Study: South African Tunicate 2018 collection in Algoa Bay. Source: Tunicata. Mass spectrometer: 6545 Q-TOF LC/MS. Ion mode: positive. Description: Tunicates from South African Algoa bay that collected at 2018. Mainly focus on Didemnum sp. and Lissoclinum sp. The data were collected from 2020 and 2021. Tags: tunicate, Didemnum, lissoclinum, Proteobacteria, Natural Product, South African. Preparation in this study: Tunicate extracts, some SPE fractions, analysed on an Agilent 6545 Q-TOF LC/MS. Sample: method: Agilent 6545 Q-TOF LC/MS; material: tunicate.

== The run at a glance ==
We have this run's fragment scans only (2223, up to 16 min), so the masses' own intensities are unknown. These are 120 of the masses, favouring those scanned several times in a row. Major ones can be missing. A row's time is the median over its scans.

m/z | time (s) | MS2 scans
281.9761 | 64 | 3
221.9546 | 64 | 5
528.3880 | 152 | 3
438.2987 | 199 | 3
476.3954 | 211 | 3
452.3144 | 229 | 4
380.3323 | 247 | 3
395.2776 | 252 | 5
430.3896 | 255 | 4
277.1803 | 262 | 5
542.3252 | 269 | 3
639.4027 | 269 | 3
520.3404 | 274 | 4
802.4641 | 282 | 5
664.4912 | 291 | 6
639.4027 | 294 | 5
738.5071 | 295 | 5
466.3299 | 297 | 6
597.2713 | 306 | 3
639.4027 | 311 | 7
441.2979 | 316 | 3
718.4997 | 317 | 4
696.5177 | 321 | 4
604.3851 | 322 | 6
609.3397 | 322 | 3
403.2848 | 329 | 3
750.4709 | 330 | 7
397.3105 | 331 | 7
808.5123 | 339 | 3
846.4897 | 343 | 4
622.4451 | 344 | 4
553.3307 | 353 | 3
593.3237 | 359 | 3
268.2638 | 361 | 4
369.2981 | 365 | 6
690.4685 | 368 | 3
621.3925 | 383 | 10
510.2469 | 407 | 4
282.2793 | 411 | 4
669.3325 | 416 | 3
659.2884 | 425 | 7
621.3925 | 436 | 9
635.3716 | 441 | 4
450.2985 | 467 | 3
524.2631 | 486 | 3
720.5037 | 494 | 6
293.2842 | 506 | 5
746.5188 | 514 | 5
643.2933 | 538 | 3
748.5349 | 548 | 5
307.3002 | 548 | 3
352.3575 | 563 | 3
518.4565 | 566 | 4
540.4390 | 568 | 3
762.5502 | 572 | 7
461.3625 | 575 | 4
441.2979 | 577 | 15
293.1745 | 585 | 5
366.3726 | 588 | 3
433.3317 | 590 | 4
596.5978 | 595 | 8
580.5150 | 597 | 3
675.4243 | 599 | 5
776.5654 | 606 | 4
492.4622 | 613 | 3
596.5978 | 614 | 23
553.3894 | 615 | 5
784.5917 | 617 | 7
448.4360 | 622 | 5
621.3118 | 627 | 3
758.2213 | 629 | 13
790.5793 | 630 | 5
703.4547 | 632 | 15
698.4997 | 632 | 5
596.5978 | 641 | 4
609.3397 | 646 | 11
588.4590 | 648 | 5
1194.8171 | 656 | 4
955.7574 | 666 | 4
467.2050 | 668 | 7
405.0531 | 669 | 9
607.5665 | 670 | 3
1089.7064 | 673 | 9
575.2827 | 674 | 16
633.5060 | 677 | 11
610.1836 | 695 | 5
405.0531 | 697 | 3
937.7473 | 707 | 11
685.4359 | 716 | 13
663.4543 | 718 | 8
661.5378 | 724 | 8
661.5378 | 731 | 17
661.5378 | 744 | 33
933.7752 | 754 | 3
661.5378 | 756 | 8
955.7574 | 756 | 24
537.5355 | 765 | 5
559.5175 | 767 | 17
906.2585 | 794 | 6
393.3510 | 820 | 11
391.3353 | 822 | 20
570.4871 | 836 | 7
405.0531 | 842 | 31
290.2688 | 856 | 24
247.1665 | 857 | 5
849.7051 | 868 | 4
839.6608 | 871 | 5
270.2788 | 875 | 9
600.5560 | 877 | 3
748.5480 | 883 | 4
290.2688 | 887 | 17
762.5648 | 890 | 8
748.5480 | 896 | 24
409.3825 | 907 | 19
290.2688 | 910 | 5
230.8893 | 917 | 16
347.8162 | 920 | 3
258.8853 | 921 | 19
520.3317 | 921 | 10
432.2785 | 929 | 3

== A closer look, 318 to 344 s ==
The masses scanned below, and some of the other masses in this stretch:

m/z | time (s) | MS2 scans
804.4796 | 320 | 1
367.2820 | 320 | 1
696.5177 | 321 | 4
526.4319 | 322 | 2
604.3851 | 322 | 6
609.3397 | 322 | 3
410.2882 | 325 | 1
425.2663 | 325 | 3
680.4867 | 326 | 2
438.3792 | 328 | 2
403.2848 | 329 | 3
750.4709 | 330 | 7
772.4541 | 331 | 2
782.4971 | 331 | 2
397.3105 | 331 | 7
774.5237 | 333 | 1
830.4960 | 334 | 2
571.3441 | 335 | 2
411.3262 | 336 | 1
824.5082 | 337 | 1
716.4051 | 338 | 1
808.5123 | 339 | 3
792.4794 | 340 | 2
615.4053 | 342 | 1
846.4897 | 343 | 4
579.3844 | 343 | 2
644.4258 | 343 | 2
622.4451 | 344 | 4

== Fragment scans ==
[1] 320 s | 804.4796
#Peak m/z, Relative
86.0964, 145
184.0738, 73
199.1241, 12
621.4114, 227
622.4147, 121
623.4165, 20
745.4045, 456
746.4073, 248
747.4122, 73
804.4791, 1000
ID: Tentative composition C42H72NNaO10P+. (p = 0.69).
Possible structures for C42H72NO10P [M+Na]+ (probability): CCCCC=CCCCCCCCC(=O)OC(COC(=O)CCCC=CCC1C=CC(=O)C1C=CC(O)CCCCC)COP(=O)([O-])OCC[N+](C)(C)C (0.17); CCCCC=CCCCCCCCC(=O)OCC(COP(=O)([O-])OCC[N+](C)(C)C)OC(=O)CCCC=CCC1C=CC(=O)C1C=CC(O)CCCCC (0.17); CCCCCC=CCC1OC1C=C1C(=O)C=CC1CCCC(=O)OC(COC(=O)CCCCCCCCCCCCC)COP(=O)([O-])OCC[N+](C)(C)C (0.04); not listed (0.62)
Assigned peaks: 86.0964 C5H12N+; 745.4045 C39H63NaO10P+ loss of C3H9N; 804.4791 precursor

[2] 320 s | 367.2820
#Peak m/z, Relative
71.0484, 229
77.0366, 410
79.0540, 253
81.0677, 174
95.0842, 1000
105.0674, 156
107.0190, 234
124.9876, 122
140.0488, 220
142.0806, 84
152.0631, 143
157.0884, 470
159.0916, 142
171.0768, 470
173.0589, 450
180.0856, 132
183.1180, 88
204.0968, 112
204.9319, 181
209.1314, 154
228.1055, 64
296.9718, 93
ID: Low-mass fragments fit 159.0916 C10H11N2+, 79.0540 C6H7+.

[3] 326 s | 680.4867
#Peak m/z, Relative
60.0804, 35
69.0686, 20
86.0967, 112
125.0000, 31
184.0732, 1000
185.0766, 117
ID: Tentative composition C35H71NO9P+. (p = 0.68). Likely class: Glycerophospholipids.
Assigned peaks: 86.0967 C5H12N+

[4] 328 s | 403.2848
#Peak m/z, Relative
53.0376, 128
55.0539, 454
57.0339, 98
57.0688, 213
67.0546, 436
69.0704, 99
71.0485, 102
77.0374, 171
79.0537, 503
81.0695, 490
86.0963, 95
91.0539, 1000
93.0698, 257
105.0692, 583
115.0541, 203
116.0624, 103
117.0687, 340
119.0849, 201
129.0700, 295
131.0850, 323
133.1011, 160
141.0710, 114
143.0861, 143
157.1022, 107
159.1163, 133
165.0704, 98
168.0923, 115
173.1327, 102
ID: Ion formula C25H39O4+; adduct and structure open. (p = 0.91).
Assigned peaks: 53.0376 C4H5+; 55.0539 C4H7+; 57.0339 C3H5O+; 67.0546 C5H7+; 69.0704 C5H9+; 71.0485 C4H7O+; 79.0537 C6H7+; 81.0695 C6H9+; 91.0539 C7H7+; 93.0698 C7H9+; 105.0692 C8H9+; 115.0541 C9H7+; 116.0624 C9H8+•; 119.0849 C9H11+; 129.0700 C10H9+; 131.0850 C10H11+; 133.1011 C10H13+; 143.0861 C11H11+; 159.1163 C12H15+; 165.0704 C13H9+; 168.0923 C13H12+•; 173.1327 C13H17+

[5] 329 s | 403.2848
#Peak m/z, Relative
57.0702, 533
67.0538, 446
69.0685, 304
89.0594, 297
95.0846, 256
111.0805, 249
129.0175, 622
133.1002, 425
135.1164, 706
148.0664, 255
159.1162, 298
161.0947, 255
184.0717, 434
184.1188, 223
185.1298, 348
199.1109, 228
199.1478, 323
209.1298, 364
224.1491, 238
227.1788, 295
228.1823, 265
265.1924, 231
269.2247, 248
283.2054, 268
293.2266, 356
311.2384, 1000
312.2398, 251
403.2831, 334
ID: Low-mass fragments fit 159.1162 C12H15+, 135.1164 C10H15+, 111.0805 C7H11O+, 95.0846 C7H11+, 89.0594 C4H9O2+, 67.0538 C5H7+, 57.0702 C4H9+. Often a marker: 89.0594 (polyethylene glycol unit); isomers are possible.

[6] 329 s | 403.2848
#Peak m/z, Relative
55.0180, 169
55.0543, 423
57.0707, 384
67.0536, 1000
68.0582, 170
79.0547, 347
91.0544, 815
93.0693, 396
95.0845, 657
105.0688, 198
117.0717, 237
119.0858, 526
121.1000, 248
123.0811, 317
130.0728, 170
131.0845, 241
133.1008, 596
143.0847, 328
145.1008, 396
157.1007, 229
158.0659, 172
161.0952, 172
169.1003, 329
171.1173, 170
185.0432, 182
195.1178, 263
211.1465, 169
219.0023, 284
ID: Low-mass fragments fit 171.1173 C13H15+, 169.1003 C13H13+, 157.1007 C12H13+, 145.1008 C11H13+, 143.0847 C11H11+, 133.1008 C10H13+, 123.0811 C8H11O+, 119.0858 C9H11+, 93.0693 C7H9+, 91.0544 C7H7+, 79.0547 C6H7+, 67.0536 C5H7+, 57.0707 C4H9+, 55.0543 C4H7+, 55.0180 C3H3O+. Often a marker: 91.0544 (benzyl or tropylium); isomers are possible.

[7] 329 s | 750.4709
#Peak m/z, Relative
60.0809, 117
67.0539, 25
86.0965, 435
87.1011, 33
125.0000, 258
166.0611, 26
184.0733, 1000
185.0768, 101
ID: Low-mass fragments fit 86.0965 C5H12N+, 60.0809 C3H10N+.

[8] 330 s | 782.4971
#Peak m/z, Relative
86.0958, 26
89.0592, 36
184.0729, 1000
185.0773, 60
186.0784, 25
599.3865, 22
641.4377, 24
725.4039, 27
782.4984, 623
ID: Tentative composition C42H73NO10P+. (p = 0.56)

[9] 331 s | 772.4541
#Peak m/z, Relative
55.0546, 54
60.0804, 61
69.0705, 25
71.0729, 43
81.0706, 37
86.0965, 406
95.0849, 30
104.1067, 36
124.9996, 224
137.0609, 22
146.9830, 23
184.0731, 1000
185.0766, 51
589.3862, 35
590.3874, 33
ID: Low-mass fragments fit 86.0965 C5H12N+, 60.0804 C3H10N+, 55.0546 C4H7+.

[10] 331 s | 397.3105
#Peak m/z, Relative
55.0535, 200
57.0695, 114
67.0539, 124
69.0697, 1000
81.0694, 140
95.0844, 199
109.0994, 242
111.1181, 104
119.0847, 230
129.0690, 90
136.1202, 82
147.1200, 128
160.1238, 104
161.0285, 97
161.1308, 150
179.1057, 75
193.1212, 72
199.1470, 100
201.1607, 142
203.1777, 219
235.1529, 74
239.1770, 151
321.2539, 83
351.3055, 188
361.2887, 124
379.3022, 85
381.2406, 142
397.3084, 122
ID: Ion formula C27H41O2+; adduct and structure open. (p = 0.93).
Assigned peaks: 55.0535 C4H7+; 57.0695 C4H9+; 67.0539 C5H7+; 69.0697 C5H9+; 81.0694 C6H9+; 119.0847 C9H11+; 129.0690 C10H9+; 160.1238 C12H16+•; 179.1057 C11H15O2+; 193.1212 C12H17O2+; 199.1470 C15H19+; 351.3055 C26H39+ loss of CH2O2; 361.2887 C27H37+ loss of 2 H2O; 397.3084 precursor

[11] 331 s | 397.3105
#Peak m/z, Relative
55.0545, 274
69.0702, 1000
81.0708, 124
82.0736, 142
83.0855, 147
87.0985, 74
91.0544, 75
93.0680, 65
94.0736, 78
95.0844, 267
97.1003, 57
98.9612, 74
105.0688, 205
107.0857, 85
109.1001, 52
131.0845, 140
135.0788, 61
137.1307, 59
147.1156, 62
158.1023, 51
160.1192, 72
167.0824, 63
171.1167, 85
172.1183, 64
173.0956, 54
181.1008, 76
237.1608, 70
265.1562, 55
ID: Ion C27H41O2+, likely [M+H]+ of C27H40O2; structure open. (p = 0.78).
Possible structures for C27H40O2 [M+H]+ (probability): CC(C)CCCC(C)C1CCC2C3C=CC4=CC(=O)C5OC5C4(C)C3CCC12C (0.20); CC1CCC(c2ccc(OC(=O)C3CCC(C4CCC(C)CC4)CC3)cc2)CC1 (0.05); CC(C)CC=CC(C)C1CCC2C34C=CC5(CCCCC5(C)C3=CCC12C)OO4 (0.04); not listed (0.71)
Assigned peaks: 55.0545 C4H7+; 69.0702 C5H9+; 81.0708 C6H9+; 83.0855 C6H11+; 91.0544 C7H7+; 97.1003 C7H13+; 107.0857 C8H11+; 131.0845 C10H11+; 171.1167 C13H15+; 173.0956 C12H13O+; 181.1008 C14H13+

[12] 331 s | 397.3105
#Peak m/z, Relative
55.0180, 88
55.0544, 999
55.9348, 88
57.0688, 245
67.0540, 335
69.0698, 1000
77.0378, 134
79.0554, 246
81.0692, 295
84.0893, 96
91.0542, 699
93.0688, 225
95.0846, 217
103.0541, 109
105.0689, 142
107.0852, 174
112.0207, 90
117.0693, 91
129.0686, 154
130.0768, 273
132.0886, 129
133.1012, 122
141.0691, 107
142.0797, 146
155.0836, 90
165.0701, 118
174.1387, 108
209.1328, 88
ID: Tentative composition C27H41O2+. (p = 0.85).
Possible structures for C27H40O2 [M+H]+ (probability): CC(C)CCCC(C)C1CCC2C3C=CC4=CC(=O)C5OC5C4(C)C3CCC12C (0.18); not listed (0.82)
Assigned peaks: 55.0180 C3H3O+; 55.0544 C4H7+; 67.0540 C5H7+; 69.0698 C5H9+; 77.0378 C6H5+; 81.0692 C6H9+; 91.0542 C7H7+; 95.0846 C7H11+; 103.0541 C8H7+; 105.0689 C8H9+; 107.0852 C8H11+; 117.0693 C9H9+; 130.0768 C10H10+•; 133.1012 C10H13+; 141.0691 C11H9+; 165.0701 C13H9+; 209.1328 C16H17+

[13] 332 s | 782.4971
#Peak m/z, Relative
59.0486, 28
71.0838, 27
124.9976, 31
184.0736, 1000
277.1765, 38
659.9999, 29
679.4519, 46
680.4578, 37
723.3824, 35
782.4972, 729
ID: Ion C42H73NO10P+, likely [M+H]+ of C42H72NO10P; structure open. (p = 0.79). Likely class: Glycerophospholipids.
Assigned peaks: 679.4519 C35H68O10P+; 782.4972 precursor

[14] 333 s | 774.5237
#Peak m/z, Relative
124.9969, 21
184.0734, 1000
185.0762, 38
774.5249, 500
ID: A weak lead: PS 35:2, C41H76NO10P, [M+H]+. (p = 0.58)

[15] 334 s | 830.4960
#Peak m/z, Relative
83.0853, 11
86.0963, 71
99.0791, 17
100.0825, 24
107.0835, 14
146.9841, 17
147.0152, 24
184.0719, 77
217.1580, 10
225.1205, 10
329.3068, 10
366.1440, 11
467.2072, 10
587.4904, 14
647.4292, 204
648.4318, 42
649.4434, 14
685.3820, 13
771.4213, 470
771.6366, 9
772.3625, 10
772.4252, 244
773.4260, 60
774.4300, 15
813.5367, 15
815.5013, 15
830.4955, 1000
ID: Tentative composition C44H74NNaO10P+. (p = 0.58). Likely class: Glycerophospholipids.
Assigned peaks: 86.0963 C5H12N+; 771.4213 C41H65NaO10P+ loss of C3H9N; 772.4252 C41H66NaO10P+•; 830.4955 precursor

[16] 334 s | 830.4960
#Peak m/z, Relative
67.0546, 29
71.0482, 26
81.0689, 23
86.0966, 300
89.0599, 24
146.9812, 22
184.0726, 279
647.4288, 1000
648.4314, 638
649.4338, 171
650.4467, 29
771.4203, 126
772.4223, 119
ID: A weak lead: PC 36:7;O2, C44H74NO10P, [M+Na]+. (p = 0.64).
Assigned peaks: 86.0966 C5H12N+; 771.4203 C41H65NaO10P+ loss of C3H9N

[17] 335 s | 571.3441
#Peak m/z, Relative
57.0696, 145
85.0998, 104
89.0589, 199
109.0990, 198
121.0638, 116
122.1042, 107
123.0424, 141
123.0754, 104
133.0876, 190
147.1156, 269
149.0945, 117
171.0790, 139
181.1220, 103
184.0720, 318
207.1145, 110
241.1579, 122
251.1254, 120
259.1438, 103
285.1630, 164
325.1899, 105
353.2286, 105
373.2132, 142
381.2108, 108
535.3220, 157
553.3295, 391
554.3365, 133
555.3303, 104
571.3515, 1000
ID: Losses from the precursor: 2 H2O to 535.3220. Low-mass fragments fit 89.0589 C4H9O2+, 57.0696 C4H9+. Often a marker: 89.0589 (polyethylene glycol unit); isomers are possible.

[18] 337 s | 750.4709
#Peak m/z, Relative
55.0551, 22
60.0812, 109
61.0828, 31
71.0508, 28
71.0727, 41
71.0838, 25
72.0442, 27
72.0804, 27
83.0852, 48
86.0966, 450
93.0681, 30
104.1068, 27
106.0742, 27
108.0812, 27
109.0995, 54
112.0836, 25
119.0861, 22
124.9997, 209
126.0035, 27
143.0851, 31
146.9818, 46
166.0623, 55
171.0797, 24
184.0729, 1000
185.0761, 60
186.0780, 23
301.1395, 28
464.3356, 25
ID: Low-mass fragments fit 86.0966 C5H12N+, 60.0812 C3H10N+.

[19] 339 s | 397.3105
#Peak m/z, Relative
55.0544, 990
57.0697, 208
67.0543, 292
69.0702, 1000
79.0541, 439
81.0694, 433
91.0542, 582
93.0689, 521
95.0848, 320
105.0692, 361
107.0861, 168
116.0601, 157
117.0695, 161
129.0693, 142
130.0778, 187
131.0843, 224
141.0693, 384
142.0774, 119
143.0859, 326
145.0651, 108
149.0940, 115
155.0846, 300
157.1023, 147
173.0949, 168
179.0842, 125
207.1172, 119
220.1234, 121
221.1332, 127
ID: Ion C27H41O2+, likely [M+H]+ of C27H40O2; structure open. (p = 0.81).
Possible structures for C27H40O2 [M+H]+ (probability): CC(C)CCCC(C)C1CCC2C3C=CC4=CC(=O)C5OC5C4(C)C3CCC12C (0.29); CC(C)CCCC(C)C1CCC2C3C4OC4C4=CC(=O)C=CC4(C)C3CCC12C (0.08); not listed (0.63)
Assigned peaks: 55.0544 C4H7+; 57.0697 C4H9+; 67.0543 C5H7+; 69.0702 C5H9+; 79.0541 C6H7+; 81.0694 C6H9+; 91.0542 C7H7+; 93.0689 C7H9+; 95.0848 C7H11+; 105.0692 C8H9+; 107.0861 C8H11+; 117.0695 C9H9+; 129.0693 C10H9+; 130.0778 C10H10+•; 141.0693 C11H9+; 142.0774 C11H10+•; 143.0859 C11H11+; 145.0651 C10H9O+; 155.0846 C12H11+; 207.1172 C16H15+

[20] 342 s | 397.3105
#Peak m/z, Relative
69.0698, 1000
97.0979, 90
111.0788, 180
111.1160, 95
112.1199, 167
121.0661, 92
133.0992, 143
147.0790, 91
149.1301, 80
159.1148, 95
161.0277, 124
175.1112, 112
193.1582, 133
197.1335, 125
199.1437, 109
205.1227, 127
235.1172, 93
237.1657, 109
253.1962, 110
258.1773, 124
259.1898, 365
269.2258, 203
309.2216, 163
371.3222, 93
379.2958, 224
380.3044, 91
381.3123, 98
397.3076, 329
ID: Tentative composition C27H41O2+. (p = 0.81).
Assigned peaks: 69.0698 C5H9+; 111.1160 C8H15+; 175.1112 C12H15O+; 193.1582 C13H21O+; 205.1227 C13H17O2+; 253.1962 C19H25+; 269.2258 C20H29+; 309.2216 C22H29O+ loss of C5H12O; 397.3076 precursor

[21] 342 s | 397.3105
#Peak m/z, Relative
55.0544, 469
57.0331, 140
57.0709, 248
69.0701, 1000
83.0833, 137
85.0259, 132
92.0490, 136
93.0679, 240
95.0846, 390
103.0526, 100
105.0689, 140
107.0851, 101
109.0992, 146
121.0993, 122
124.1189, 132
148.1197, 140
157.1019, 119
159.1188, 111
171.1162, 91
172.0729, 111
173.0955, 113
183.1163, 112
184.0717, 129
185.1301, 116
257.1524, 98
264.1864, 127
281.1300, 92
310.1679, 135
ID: Ion formula C27H41O2+; adduct and structure open. (p = 0.92).
Possible structures for C27H40O2 [M+H]+ (probability): CC(C)CCCC(C)C1CCC2C3C=CC4=CC(=O)C5OC5C4(C)C3CCC12C (0.13); not listed (0.87)
Assigned peaks: 55.0544 C4H7+; 57.0331 C3H5O+; 69.0701 C5H9+; 95.0846 C7H11+; 105.0689 C8H9+; 107.0851 C8H11+; 157.1019 C12H13+; 171.1162 C13H15+; 173.0955 C12H13O+; 183.1163 C14H15+; 257.1524 C17H21O2+; 264.1864 C20H24+•

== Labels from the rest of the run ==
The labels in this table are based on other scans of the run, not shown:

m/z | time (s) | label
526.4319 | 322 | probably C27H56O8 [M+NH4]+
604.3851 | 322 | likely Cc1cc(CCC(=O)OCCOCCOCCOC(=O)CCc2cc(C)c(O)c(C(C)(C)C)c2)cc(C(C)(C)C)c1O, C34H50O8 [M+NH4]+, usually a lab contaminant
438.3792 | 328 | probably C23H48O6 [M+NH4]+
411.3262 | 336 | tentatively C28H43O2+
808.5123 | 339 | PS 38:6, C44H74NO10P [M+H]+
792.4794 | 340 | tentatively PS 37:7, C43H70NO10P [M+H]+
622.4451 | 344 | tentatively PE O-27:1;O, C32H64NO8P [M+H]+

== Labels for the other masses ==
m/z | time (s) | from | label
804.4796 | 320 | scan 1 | tentatively C42H72NNaO10P+
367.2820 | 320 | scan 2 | unassigned
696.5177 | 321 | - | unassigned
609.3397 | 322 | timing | probably [M+Na]+ of the molecule that gives 604.3851 (C34H50O8), usually a lab contaminant
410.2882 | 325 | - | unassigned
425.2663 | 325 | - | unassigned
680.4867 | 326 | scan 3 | tentatively C35H71NO9P+
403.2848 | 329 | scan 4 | C25H39O4+
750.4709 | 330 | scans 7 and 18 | unassigned
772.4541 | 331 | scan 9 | unassigned
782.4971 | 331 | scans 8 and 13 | probably C42H72NO10P [M+H]+
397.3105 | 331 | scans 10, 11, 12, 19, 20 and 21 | probably C27H40O2 [M+H]+
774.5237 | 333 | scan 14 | tentatively PS 35:2, C41H76NO10P [M+H]+
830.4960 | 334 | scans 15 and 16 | tentatively PC 36:7;O2, C44H74NO10P [M+Na]+
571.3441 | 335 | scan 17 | unassigned
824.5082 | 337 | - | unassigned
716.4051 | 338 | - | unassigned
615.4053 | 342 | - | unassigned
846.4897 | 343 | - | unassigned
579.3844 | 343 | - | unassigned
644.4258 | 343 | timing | probably [M+Na]+ of the molecule that gives 622.4451 (tentatively PE O-27:1;O)

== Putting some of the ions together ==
- At 322 s, 2 masses probably come from one molecule, likely Cc1cc(CCC(=O)OCCOCCOCCOC(=O)CCc2cc(C)c(O)c(C(C)(C)C)c2)cc(C(C)(C)C)c1O (C34H50O8), usually a lab contaminant: 604.3851 [M+NH4]+ and 609.3397 [M+Na]+.
- At 344 s, 2 masses probably come from one molecule, tentatively PE O-27:1;O (C32H64NO8P): 622.4451 [M+H]+ and 644.4258 [M+Na]+.